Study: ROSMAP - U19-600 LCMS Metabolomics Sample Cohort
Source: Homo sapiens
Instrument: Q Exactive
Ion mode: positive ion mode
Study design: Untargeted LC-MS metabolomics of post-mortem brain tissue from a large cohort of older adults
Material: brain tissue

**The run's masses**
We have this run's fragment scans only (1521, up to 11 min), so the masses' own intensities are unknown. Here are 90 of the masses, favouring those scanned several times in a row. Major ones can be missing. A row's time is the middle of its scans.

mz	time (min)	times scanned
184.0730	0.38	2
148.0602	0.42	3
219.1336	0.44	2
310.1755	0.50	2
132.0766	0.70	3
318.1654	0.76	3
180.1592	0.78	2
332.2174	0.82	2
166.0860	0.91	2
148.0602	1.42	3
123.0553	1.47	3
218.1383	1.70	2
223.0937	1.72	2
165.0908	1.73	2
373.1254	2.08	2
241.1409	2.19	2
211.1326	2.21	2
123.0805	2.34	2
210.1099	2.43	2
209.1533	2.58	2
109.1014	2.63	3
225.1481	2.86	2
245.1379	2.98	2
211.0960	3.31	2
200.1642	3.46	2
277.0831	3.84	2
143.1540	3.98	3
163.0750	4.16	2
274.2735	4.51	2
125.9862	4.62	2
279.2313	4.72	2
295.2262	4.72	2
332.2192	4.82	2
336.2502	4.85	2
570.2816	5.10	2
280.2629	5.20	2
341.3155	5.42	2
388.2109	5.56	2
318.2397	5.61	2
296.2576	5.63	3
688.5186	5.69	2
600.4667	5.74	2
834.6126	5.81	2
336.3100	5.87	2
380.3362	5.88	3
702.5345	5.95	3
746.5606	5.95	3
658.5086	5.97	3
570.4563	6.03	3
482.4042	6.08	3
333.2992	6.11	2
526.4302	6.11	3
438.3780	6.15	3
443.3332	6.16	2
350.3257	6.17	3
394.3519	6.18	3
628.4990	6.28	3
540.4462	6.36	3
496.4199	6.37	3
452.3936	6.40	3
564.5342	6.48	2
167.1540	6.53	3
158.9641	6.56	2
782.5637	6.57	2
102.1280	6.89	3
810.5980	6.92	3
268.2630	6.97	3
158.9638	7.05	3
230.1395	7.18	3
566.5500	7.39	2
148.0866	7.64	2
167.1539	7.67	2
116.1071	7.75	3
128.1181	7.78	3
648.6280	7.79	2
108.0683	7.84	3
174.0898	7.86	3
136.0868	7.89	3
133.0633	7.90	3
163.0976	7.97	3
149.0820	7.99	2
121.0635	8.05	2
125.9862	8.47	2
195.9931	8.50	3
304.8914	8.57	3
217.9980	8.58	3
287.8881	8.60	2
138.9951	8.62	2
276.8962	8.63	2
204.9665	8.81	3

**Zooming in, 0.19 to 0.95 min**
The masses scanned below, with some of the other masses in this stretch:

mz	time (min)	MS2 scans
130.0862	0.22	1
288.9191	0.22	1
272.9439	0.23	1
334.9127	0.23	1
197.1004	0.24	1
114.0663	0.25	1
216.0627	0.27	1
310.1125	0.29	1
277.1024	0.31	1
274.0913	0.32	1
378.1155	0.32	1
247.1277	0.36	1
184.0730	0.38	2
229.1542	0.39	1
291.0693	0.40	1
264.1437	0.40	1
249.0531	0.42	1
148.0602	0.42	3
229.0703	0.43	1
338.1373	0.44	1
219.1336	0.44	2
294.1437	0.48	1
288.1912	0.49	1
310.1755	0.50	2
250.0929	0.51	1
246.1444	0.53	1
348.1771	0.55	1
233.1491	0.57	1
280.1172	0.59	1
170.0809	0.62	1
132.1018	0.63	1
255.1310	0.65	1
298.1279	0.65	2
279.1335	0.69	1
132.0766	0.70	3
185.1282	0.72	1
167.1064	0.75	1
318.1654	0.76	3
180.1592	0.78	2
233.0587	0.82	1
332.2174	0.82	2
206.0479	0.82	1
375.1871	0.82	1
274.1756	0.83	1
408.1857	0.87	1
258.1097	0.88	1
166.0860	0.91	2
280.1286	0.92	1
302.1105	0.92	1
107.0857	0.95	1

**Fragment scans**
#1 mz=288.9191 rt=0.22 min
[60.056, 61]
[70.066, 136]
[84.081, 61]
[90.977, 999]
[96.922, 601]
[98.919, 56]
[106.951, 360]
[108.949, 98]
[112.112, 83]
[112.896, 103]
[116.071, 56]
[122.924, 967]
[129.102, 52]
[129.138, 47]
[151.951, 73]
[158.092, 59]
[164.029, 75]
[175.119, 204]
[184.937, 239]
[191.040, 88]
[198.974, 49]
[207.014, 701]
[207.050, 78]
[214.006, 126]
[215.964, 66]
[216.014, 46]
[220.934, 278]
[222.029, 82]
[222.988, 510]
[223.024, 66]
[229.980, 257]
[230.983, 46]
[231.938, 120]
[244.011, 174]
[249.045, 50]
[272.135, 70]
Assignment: Likely inorganic or metal-containing ion.

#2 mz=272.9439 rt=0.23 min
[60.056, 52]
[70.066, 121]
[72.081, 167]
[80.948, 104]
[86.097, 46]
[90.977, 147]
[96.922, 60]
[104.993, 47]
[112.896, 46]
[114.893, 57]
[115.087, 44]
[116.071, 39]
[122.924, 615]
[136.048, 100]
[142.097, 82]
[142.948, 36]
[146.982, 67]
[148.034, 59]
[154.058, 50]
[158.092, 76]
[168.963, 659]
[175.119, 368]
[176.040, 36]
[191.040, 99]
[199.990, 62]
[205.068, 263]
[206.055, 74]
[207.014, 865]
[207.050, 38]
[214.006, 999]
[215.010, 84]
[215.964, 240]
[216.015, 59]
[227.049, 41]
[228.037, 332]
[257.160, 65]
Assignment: Likely inorganic or metal-containing ion. This scan alone may not settle the call.

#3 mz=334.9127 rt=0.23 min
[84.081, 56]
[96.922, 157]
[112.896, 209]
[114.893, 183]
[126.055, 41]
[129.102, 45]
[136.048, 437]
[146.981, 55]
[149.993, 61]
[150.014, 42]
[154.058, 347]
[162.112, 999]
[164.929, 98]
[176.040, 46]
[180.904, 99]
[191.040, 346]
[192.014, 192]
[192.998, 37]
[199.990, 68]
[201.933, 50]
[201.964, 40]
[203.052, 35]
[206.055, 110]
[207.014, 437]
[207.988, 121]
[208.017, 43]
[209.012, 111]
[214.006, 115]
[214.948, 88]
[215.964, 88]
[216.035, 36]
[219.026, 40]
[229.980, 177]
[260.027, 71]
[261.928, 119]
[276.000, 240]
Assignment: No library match. No confident formula. Fragments with one fitting formula: 84.081 C5H10N+.

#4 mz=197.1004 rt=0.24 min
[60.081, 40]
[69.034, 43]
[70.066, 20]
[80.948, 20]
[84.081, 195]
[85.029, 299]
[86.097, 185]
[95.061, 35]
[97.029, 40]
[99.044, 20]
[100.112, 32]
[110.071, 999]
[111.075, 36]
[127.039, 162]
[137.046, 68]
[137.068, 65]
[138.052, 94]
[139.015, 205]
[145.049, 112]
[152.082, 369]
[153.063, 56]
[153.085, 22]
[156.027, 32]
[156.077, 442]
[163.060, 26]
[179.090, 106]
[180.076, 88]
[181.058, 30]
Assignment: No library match. No confident formula. Neutral losses: H2O to 179.090. Fragments with one fitting formula: 137.046 C5H5N4O+.

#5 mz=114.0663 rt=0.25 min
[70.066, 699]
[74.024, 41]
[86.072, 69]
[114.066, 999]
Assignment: Composition C4H8N3O+; not identified further.

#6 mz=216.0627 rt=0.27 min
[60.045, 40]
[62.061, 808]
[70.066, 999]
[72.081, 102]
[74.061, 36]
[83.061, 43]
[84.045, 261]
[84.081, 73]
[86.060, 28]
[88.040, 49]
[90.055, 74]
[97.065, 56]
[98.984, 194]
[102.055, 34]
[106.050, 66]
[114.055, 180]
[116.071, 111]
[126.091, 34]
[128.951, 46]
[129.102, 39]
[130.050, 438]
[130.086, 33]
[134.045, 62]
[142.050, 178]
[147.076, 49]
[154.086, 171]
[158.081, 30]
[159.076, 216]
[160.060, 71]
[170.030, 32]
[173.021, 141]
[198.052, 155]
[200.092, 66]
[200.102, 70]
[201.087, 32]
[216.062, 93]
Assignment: Likely glycerol-3-phosphoethanolamine, NCCOP(=O)(O)OCC(O)CO (C5H14NO6P, [M+H]+).
Possible structures for C5H14NO6P [M+H]+ (probability):
  87% glycerol-3-phosphoethanolamine, NCCOP(=O)(O)OCC(O)CO
  13% something else
Peak assignments:
  62.061: C2H8NO+
  70.066: C4H8N+
  72.081: C4H10N+
  84.045: C4H6NO+
  84.081: C5H10N+
  88.040: C3H6NO2+
  90.055: C3H8NO2+
  98.984: H4O4P+
  106.050: C3H8NO3+
  114.055: C5H8NO2+
  116.071: C5H10NO2+
  130.050: C5H8NO3+
  173.021: C3H10O6P+ (C2H5N lost)
  198.052: C5H13NO5P+ (H2O lost)
  216.062: precursor

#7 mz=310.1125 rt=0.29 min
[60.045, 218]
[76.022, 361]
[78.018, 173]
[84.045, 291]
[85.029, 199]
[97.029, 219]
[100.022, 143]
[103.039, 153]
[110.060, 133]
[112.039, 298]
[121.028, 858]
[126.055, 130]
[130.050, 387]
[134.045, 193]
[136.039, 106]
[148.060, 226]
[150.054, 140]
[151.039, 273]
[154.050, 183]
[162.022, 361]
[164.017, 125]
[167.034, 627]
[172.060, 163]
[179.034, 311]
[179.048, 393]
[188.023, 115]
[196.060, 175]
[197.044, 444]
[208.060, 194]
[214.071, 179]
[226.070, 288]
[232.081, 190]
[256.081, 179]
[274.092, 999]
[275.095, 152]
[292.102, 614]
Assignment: Tentatively N-acetylneuraminate, CC(=O)NC1C(O)CC(O)(C(=O)O)OC1C(O)C(O)CO (C11H19NO9, [M+H]+).
Possible structures for C11H19NO9 [M+H]+ (probability):
  61% N-acetylneuraminate, CC(=O)NC1C(O)CC(O)(C(=O)O)OC1C(O)C(O)CO
  8% Aceneuramic acid, CC(=O)NC(C(O)CC(=O)C(=O)O)C(O)C(O)C(O)CO
  4% CC(=O)NC(C(O)C(O)CO)C1OC(O)(C(=O)O)CC1O
  3% CC(=O)NC1C(O)CC2(OC1C(O)C(O)CO)OC2(O)O
  24% something else
Peak assignments:
  60.045: C2H6NO+
  78.018: CH4NO3+
  84.045: C4H6NO+
  85.029: C4H5O2+
  97.029: C5H5O2+
  103.039: C4H7O3+
  110.060: C6H8NO+
  112.039: C5H6NO2+
  121.028: C7H5O2+
  126.055: C6H8NO2+
  130.050: C5H8NO3+
  134.045: C4H8NO4+
  136.039: C7H6NO2+
  148.060: C5H10NO4+
  150.054: C8H8NO2+
  151.039: C8H7O3+
  154.050: C7H8NO3+
  167.034: C8H7O4+
  172.060: C7H10NO4+
  179.034: C9H7O4+
  196.060: C9H10NO4+
  197.044: C9H9O5+
  208.060: C10H10NO4+
  214.071: C9H12NO5+
  226.070: C10H12NO5+
  232.081: C9H14NO6+ (C2H6O3 lost)
  256.081: C11H14NO6+ (3 H2O lost)
  274.092: C11H16NO7+ (2 H2O lost)
  292.102: C11H18NO8+ (H2O lost)

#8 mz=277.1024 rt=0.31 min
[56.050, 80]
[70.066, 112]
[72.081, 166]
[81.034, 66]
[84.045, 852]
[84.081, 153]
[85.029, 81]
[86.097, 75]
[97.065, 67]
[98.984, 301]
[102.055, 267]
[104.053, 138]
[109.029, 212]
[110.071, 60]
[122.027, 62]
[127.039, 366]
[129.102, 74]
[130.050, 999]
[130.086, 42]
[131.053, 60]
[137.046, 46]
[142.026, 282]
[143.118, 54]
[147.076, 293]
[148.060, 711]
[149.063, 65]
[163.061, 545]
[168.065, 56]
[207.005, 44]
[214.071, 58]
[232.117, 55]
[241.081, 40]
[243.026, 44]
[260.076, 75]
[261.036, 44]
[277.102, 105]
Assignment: Tentatively .gamma.-Glutamyl-L-glutamic Acid, NC(CCC(=O)NC(CCC(=O)O)C(=O)O)C(=O)O (C10H16N2O7, [M+H]+).
Possible structures for C10H16N2O7 [M+H]+ (probability):
  58% .gamma.-Glutamyl-L-glutamic Acid, NC(CCC(=O)NC(CCC(=O)O)C(=O)O)C(=O)O
  11% Glu-glu, NC(CCC(=O)O)C(=O)NC(CCC(=O)O)C(=O)O
  3% 2-[(4-amino-1-carboxy-4-oxobutyl)amino]pentanedioic acid, NC(=O)CCC(NC(CCC(=O)O)C(=O)O)C(=O)O
  28% something else
Peak assignments:
  56.050: C3H6N+
  70.066: C4H8N+
  72.081: C4H10N+
  81.034: C5H5O+
  84.045: C4H6NO+
  84.081: C5H10N+
  85.029: C4H5O2+
  86.097: C5H12N+
  97.065: C6H9O+
  102.055: C4H8NO2+
  109.029: C6H5O2+
  127.039: C6H7O3+
  129.102: C6H13N2O+
  130.050: C5H8NO3+
  130.086: C6H12NO2+
  142.026: C6H6O4+•
  143.118: C7H15N2O+
  147.076: C5H11N2O3+
  148.060: C5H10NO4+
  163.061: C6H11O5+
  168.065: C8H10NO3+
  214.071: C9H12NO5+ (CH5NO2 lost)
  260.076: C10H14NO7+ (NH3 lost)
  277.102: precursor

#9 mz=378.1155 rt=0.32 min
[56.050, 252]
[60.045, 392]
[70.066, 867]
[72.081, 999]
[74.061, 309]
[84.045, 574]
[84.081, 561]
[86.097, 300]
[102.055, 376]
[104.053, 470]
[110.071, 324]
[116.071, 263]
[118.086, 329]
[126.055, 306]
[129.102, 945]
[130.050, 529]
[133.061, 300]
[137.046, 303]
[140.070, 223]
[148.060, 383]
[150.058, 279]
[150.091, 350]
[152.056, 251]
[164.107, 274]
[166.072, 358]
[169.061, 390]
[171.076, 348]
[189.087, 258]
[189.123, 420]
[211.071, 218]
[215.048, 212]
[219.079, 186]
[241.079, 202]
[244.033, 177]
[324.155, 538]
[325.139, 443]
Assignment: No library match. No confident formula. Fragments with one fitting formula: 171.076 C7H11N2O3+, 169.061 C7H9N2O3+, 166.072 C6H8N5O+, 164.107 C10H14NO+, 150.091 C9H12NO+, 148.060 C5H10NO4+, 140.070 C7H10NO2+, 137.046 C5H5N4O+, 130.050 C5H8NO3+, 129.102 C6H13N2O+, 126.055 C6H8NO2+, 118.086 C5H12NO2+, 116.071 C5H10NO2+, 110.071 C5H8N3+, 102.055 C4H8NO2+, 86.097 C5H12N+, 84.081 C5H10N+, 84.045 C4H6NO+. Often a marker: 110.071 (histidine immonium), 86.097 (leucine or isoleucine immonium), 84.081 (lysine or pipecolate immonium); isomers are possible.

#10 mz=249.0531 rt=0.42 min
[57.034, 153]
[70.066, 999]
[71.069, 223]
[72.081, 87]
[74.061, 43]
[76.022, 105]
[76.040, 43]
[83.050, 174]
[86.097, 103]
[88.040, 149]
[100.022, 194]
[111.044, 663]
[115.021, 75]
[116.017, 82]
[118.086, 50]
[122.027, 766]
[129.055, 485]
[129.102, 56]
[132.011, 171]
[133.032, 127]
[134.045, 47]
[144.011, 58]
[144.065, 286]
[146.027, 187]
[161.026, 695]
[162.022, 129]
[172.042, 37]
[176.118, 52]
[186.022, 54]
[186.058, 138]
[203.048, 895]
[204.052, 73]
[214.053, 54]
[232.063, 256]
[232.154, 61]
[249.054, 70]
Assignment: Best ion formula, uncertain: C8H13N2O5S+.
Peak assignments:
  57.034: C3H5O+
  70.066: C4H8N+
  72.081: C4H10N+
  74.061: C3H8NO+
  76.022: C2H6NS+
  76.040: C2H6NO2+
  83.050: C5H7O+
  86.097: C5H12N+
  88.040: C3H6NO2+
  100.022: C4H6NS+
  111.044: C6H7O2+
  115.021: C5H7OS+
  116.017: C4H6NOS+
  118.086: C5H12NO2+
  122.027: C3H8NO2S+
  129.055: C6H9O3+
  129.102: C6H13N2O+
  132.011: C4H6NO2S+
  133.032: C5H9O2S+
  134.045: C4H8NO4+
  144.011: C5H6NO2S+
  144.065: C6H10NO3+
  146.027: C5H8NO2S+
  161.026: C6H9O3S+ (C2H4N2O2 lost)
  162.022: C5H8NO3S+ (C3H5NO2 lost)
  186.022: C7H8NO3S+ (CH5NO2 lost)
  203.048: C7H11N2O3S+ (CH2O2 lost)
  249.054: precursor

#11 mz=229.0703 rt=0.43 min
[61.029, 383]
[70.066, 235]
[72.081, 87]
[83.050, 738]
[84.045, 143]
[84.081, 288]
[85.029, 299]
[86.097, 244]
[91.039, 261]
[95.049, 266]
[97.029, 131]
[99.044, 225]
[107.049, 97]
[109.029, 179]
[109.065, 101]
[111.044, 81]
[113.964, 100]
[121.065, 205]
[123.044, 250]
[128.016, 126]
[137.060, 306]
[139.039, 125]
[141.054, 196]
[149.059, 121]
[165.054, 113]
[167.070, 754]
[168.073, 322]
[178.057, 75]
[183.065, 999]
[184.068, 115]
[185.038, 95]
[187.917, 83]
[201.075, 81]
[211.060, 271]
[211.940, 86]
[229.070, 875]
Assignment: Best formula C10H12O6 as [M+H]+; not identified further.
Peak assignments:
  61.029: C2H5O2+
  83.050: C5H7O+
  85.029: C4H5O2+
  91.039: C3H7O3+
  95.049: C6H7O+
  97.029: C5H5O2+
  99.044: C5H7O2+
  107.049: C7H7O+
  109.029: C6H5O2+
  109.065: C7H9O+
  111.044: C6H7O2+
  121.065: C8H9O+
  123.044: C7H7O2+
  137.060: C8H9O2+ (C2H4O4 lost)
  139.039: C7H7O3+ (C3H6O3 lost)
  141.054: C7H9O3+ (C3H4O3 lost)
  149.059: C9H9O2+ (CH4O4 lost)
  165.054: C9H9O3+ (CH2O2 + H2O lost)
  167.070: C9H11O3+ (CH2O3 lost)
  183.065: C9H11O4+ (CH2O2 lost)
  201.075: C9H13O5+ (CO lost)
  211.060: C10H11O5+ (H2O lost)
  229.070: precursor

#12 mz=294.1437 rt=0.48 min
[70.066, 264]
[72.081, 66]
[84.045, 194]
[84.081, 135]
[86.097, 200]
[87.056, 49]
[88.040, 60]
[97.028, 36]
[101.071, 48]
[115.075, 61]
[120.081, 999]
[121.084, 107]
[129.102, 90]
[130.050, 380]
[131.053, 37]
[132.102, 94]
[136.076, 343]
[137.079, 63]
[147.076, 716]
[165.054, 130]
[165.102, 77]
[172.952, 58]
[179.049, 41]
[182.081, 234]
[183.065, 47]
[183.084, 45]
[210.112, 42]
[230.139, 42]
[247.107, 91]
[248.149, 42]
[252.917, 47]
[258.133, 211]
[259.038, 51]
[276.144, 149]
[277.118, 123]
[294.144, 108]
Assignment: Phe-Gln, NC(=O)CCC(NC(=O)C(N)Cc1ccccc1)C(=O)O or a close isomer (C14H19N3O4, [M+H]+). Class: Carboxylic acids and derivatives.
Peak assignments:
  70.066: C4H8N+
  72.081: C4H10N+
  84.045: C4H6NO+
  84.081: C5H10N+
  86.097: C5H12N+
  87.056: C3H7N2O+
  88.040: C3H6NO2+
  101.071: C4H9N2O+
  115.075: C6H11O2+
  120.081: C8H10N+
  129.102: C6H13N2O+
  130.050: C5H8NO3+
  132.102: C6H14NO2+
  136.076: C8H10NO+
  147.076: C5H11N2O3+
  165.054: C9H9O3+
  165.102: C9H13N2O+
  179.049: C13H7O+
  182.081: C9H12NO3+
  183.065: C9H11O4+
  210.112: C11H16NO3+ (C3H4N2O lost)
  247.107: C13H15N2O3+ (CH5NO lost)
  277.118: C14H17N2O4+ (NH3 lost)
  294.144: precursor

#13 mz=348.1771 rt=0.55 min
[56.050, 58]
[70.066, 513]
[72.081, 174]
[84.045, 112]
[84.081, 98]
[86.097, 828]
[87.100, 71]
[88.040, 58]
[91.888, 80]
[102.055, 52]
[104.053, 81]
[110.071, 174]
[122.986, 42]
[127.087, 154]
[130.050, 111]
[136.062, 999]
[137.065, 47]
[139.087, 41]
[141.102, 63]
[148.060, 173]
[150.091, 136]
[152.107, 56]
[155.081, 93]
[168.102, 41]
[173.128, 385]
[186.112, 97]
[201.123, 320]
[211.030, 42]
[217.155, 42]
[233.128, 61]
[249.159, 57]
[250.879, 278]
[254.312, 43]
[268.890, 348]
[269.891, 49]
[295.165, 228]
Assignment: Likely formula C14H25N3O7 ([M+H]+, ion C14H26N3O7+). This scan alone may not settle the call.
Peak assignments:
  56.050: C3H6N+
  70.066: C4H8N+
  72.081: C4H10N+
  84.045: C4H6NO+
  84.081: C5H10N+
  86.097: C5H12N+
  88.040: C3H6NO2+
  102.055: C4H8NO2+
  110.071: C5H8N3+
  127.087: C6H11N2O+
  130.050: C5H8NO3+
  139.087: C7H11N2O+
  141.102: C7H13N2O+
  148.060: C5H10NO4+
  150.091: C9H12NO+
  152.107: C9H14NO+
  155.081: C7H11N2O2+
  168.102: C9H14NO2+
  173.128: C8H17N2O2+
  186.112: C9H16NO3+
  201.123: C9H17N2O3+
  217.155: C10H21N2O3+
  233.128: C13H17N2O2+

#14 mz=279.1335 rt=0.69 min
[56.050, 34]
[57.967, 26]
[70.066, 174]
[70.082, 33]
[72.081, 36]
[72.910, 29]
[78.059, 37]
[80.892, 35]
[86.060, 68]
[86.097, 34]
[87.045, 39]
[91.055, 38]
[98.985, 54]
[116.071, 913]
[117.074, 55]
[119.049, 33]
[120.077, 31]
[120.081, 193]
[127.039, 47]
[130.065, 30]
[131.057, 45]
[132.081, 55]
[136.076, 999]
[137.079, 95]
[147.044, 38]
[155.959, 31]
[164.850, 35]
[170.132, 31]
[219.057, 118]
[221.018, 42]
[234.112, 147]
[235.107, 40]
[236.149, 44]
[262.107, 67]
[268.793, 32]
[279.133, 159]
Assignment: C14H18N2O4, [M+H]+: tyrosyl-proline or an isomer (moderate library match). NC(Cc1ccc(O)cc1)C(=O)N1CCCC1C(=O)O.
Peak assignments:
  70.066: C4H8N+
  72.081: C4H10N+
  86.097: C5H12N+
  91.055: C7H7+
  116.071: C5H10NO2+
  119.049: C8H7O+
  120.081: C8H10N+
  130.065: C9H8N+
  132.081: C9H10N+
  136.076: C8H10NO+
  147.044: C9H7O2+
  234.112: C13H16NO3+ (CH3NO lost)
  262.107: C14H16NO4+ (NH3 lost)
  279.133: precursor

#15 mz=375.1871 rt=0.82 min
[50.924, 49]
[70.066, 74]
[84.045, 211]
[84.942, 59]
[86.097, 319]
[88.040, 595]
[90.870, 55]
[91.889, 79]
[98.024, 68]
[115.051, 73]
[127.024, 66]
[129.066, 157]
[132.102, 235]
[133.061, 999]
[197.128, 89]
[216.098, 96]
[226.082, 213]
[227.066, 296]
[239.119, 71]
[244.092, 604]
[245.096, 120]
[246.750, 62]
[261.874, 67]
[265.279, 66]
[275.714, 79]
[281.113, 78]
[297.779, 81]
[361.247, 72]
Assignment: Likely formula C15H26N4O7 ([M+H]+, ion C15H27N4O7+).
Possible structures for C15H26N4O7 [M+H]+ (probability):
  9% Asp-Gln-Leu, CC(C)CC(NC(=O)C(CCC(N)=O)NC(=O)C(N)CC(=O)O)C(=O)O
  4% Asp-Gln-Ile, CCC(C)C(NC(=O)C(CCC(N)=O)NC(=O)C(N)CC(=O)O)C(=O)O
  87% something else
Peak assignments:
  70.066: C4H8N+
  84.045: C4H6NO+
  86.097: C5H12N+
  88.040: C3H6NO2+
  98.024: C4H4NO2+
  115.051: C4H7N2O2+
  129.066: C5H9N2O2+
  132.102: C6H14NO2+
  133.061: C4H9N2O3+
  197.128: C10H17N2O2+
  216.098: C8H14N3O4+
  226.082: C9H12N3O4+
  227.066: C9H11N2O5+
  244.092: C9H14N3O5+
  281.113: C13H17N2O5+

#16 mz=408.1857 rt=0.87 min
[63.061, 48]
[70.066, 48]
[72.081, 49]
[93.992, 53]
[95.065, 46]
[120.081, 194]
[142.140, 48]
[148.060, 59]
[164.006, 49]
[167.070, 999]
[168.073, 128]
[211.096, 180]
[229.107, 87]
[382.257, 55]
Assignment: Likely formula C17H26O10 ([M+NH4]+, ion C17H30NO10+).
Possible structures for C17H26O10 [M+NH4]+ (probability):
  52% COc1cc(CC(O)CO)cc(OC)c1OC1OC(CO)C(O)C(O)C1O
  10% Todatriol glucoside, COc1cc(CC(O)COC2OC(CO)C(O)C(O)C2O)cc(O)c1OC
  6% COc1cc(CC(O)COC2OC(CO)C(O)C(O)C2O)cc(OC)c1O
  32% something else
Peak assignments:
  167.070: C9H11O3+
  211.096: C11H15O4+
  229.107: C11H17O5+

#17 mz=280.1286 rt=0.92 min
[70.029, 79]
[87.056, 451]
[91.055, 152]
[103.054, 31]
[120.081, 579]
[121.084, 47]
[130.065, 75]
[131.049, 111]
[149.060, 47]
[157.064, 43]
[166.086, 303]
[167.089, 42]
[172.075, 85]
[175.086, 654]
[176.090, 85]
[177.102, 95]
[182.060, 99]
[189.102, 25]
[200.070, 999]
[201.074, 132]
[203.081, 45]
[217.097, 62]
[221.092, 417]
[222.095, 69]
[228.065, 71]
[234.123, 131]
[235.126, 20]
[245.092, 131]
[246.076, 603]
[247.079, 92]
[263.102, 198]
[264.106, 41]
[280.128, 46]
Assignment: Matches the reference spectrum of asparaginyl-phenylalanine. Formula C13H17N3O4, ion [M+H]+, structure NC(=O)CC(N)C(=O)NC(Cc1ccccc1)C(=O)O.
Peak assignments:
  70.029: C3H4NO+
  87.056: C3H7N2O+
  91.055: C7H7+ benzyl/tropylium
  103.054: C8H7+
  120.081: C8H10N+ phenylalanine immonium
  130.065: C9H8N+
  131.049: C9H7O+
  149.060: C9H9O2+ from *C(Cc1ccccc1)C(=O)O
  157.064: C11H9O+
  166.086: C9H12NO2+ from *NC(Cc1ccccc1)C(=O)O
  172.075: C11H10NO+
  175.086: C10H11N2O+
  177.102: C10H13N2O+
  182.060: C12H8NO+
  189.102: C11H13N2O+ (C2H5NO3 lost)
  200.070: C12H10NO2+
  203.081: C11H11N2O2+ (C2H7NO2 lost)
  217.097: C12H13N2O2+ (CH5NO2 lost)
  221.092: C11H13N2O3+ from *C(N)C(=O)NC(Cc1ccccc1)C(=O)O
  234.123: C12H16N3O2+ (CH2O2 lost)
  245.092: C13H13N2O3+ (H2O + NH3 lost)
  263.102: C13H15N2O4+ (NH3 lost)
  280.128: precursor

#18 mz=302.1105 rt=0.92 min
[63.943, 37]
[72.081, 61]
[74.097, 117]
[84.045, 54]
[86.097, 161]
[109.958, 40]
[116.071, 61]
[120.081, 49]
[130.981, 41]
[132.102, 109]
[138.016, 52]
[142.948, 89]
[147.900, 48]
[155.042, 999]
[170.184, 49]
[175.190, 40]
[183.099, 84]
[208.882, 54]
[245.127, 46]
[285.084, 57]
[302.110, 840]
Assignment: Comes out with scan 17, and the two masses fit one molecule, C13H17N3O4, as [M+H]+ there and [M+Na]+ here. The ion is then C13H17N3NaO4+.
Possible structures for C13H17N3O4 [M+Na]+ (probability):
  16% Phe-Asn, NC(=O)CC(NC(=O)C(N)Cc1ccccc1)C(=O)O
  84% something else
Peak assignments:
  72.081: C4H10N+
  74.097: C4H12N+
  84.045: C4H6NO+
  86.097: C5H12N+
  116.071: C5H10NO2+
  120.081: C8H10N+
  132.102: C6H14NO2+
  138.016: C4H5NNaO3+
  155.042: C4H8N2NaO3+
  302.110: precursor

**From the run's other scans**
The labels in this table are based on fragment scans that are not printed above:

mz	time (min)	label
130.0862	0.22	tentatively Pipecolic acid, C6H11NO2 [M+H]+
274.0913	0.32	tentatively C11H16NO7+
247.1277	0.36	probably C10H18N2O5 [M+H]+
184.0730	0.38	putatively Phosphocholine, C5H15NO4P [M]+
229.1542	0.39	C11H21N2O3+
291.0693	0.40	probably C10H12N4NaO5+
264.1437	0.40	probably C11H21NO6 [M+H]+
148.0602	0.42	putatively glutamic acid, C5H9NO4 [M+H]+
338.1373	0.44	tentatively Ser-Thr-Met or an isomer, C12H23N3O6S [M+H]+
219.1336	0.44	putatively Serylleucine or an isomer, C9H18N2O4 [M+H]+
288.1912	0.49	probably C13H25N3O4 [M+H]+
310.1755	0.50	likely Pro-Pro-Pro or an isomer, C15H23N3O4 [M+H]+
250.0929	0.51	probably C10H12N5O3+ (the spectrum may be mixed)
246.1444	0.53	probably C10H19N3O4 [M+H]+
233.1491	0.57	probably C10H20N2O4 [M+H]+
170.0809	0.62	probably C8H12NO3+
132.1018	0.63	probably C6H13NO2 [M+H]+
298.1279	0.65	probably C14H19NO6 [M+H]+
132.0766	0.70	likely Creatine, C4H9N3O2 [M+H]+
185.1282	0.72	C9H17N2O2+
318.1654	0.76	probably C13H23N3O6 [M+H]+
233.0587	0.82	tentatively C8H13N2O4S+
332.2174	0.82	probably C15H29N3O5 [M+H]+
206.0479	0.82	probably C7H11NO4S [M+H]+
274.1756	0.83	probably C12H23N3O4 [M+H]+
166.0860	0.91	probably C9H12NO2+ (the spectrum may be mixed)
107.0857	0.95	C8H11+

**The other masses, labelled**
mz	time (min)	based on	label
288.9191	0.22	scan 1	probably an inorganic or metal-containing ion
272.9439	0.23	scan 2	probably an inorganic or metal-containing ion
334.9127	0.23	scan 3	unknown
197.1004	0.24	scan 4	unknown
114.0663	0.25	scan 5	probably C4H8N3O+
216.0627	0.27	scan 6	likely glycerol-3-phosphoethanolamine, C5H14NO6P [M+H]+
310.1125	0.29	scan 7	tentatively N-acetylneuraminate, C11H19NO9 [M+H]+
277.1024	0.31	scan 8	tentatively .gamma.-Glutamyl-L-glutamic Acid, C10H16N2O7 [M+H]+
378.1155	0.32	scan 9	unknown
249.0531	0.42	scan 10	tentatively C8H13N2O5S+
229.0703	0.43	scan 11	probably C10H12O6 [M+H]+
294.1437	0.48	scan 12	Phe-Gln or an isomer, C14H19N3O4 [M+H]+
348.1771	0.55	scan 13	probably C14H25N3O7 [M+H]+
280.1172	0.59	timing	probably [M+H-H2O]+ of the molecule that gives 298.1279 (C14H19NO6)
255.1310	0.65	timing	probably [M+Na]+ of the molecule that gives 233.1491 (C10H20N2O4)
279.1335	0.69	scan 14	tentatively tyrosyl-proline or an isomer, C14H18N2O4 [M+H]+
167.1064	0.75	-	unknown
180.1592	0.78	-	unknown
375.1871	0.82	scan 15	probably C15H26N4O7 [M+H]+
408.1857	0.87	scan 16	probably C17H26O10 [M+NH4]+
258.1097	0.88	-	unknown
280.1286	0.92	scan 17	putatively asparaginyl-phenylalanine, C13H17N3O4 [M+H]+
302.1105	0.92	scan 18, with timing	probably [M+Na]+ of the molecule that gives 280.1286 (putatively asparaginyl-phenylalanine)

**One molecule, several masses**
- At 0.57 min, 2 masses probably come from one molecule, C10H20N2O4: 233.1491 [M+H]+ and 255.1310 [M+Na]+.
- At 0.65 min, 2 masses probably come from one molecule, C14H19NO6: 298.1279 [M+H]+ and 280.1172 [M+H-H2O]+.
- At 0.92 min, 2 masses probably come from one molecule, putatively asparaginyl-phenylalanine (C13H17N3O4): 280.1286 [M+H]+ and 302.1105 [M+Na]+.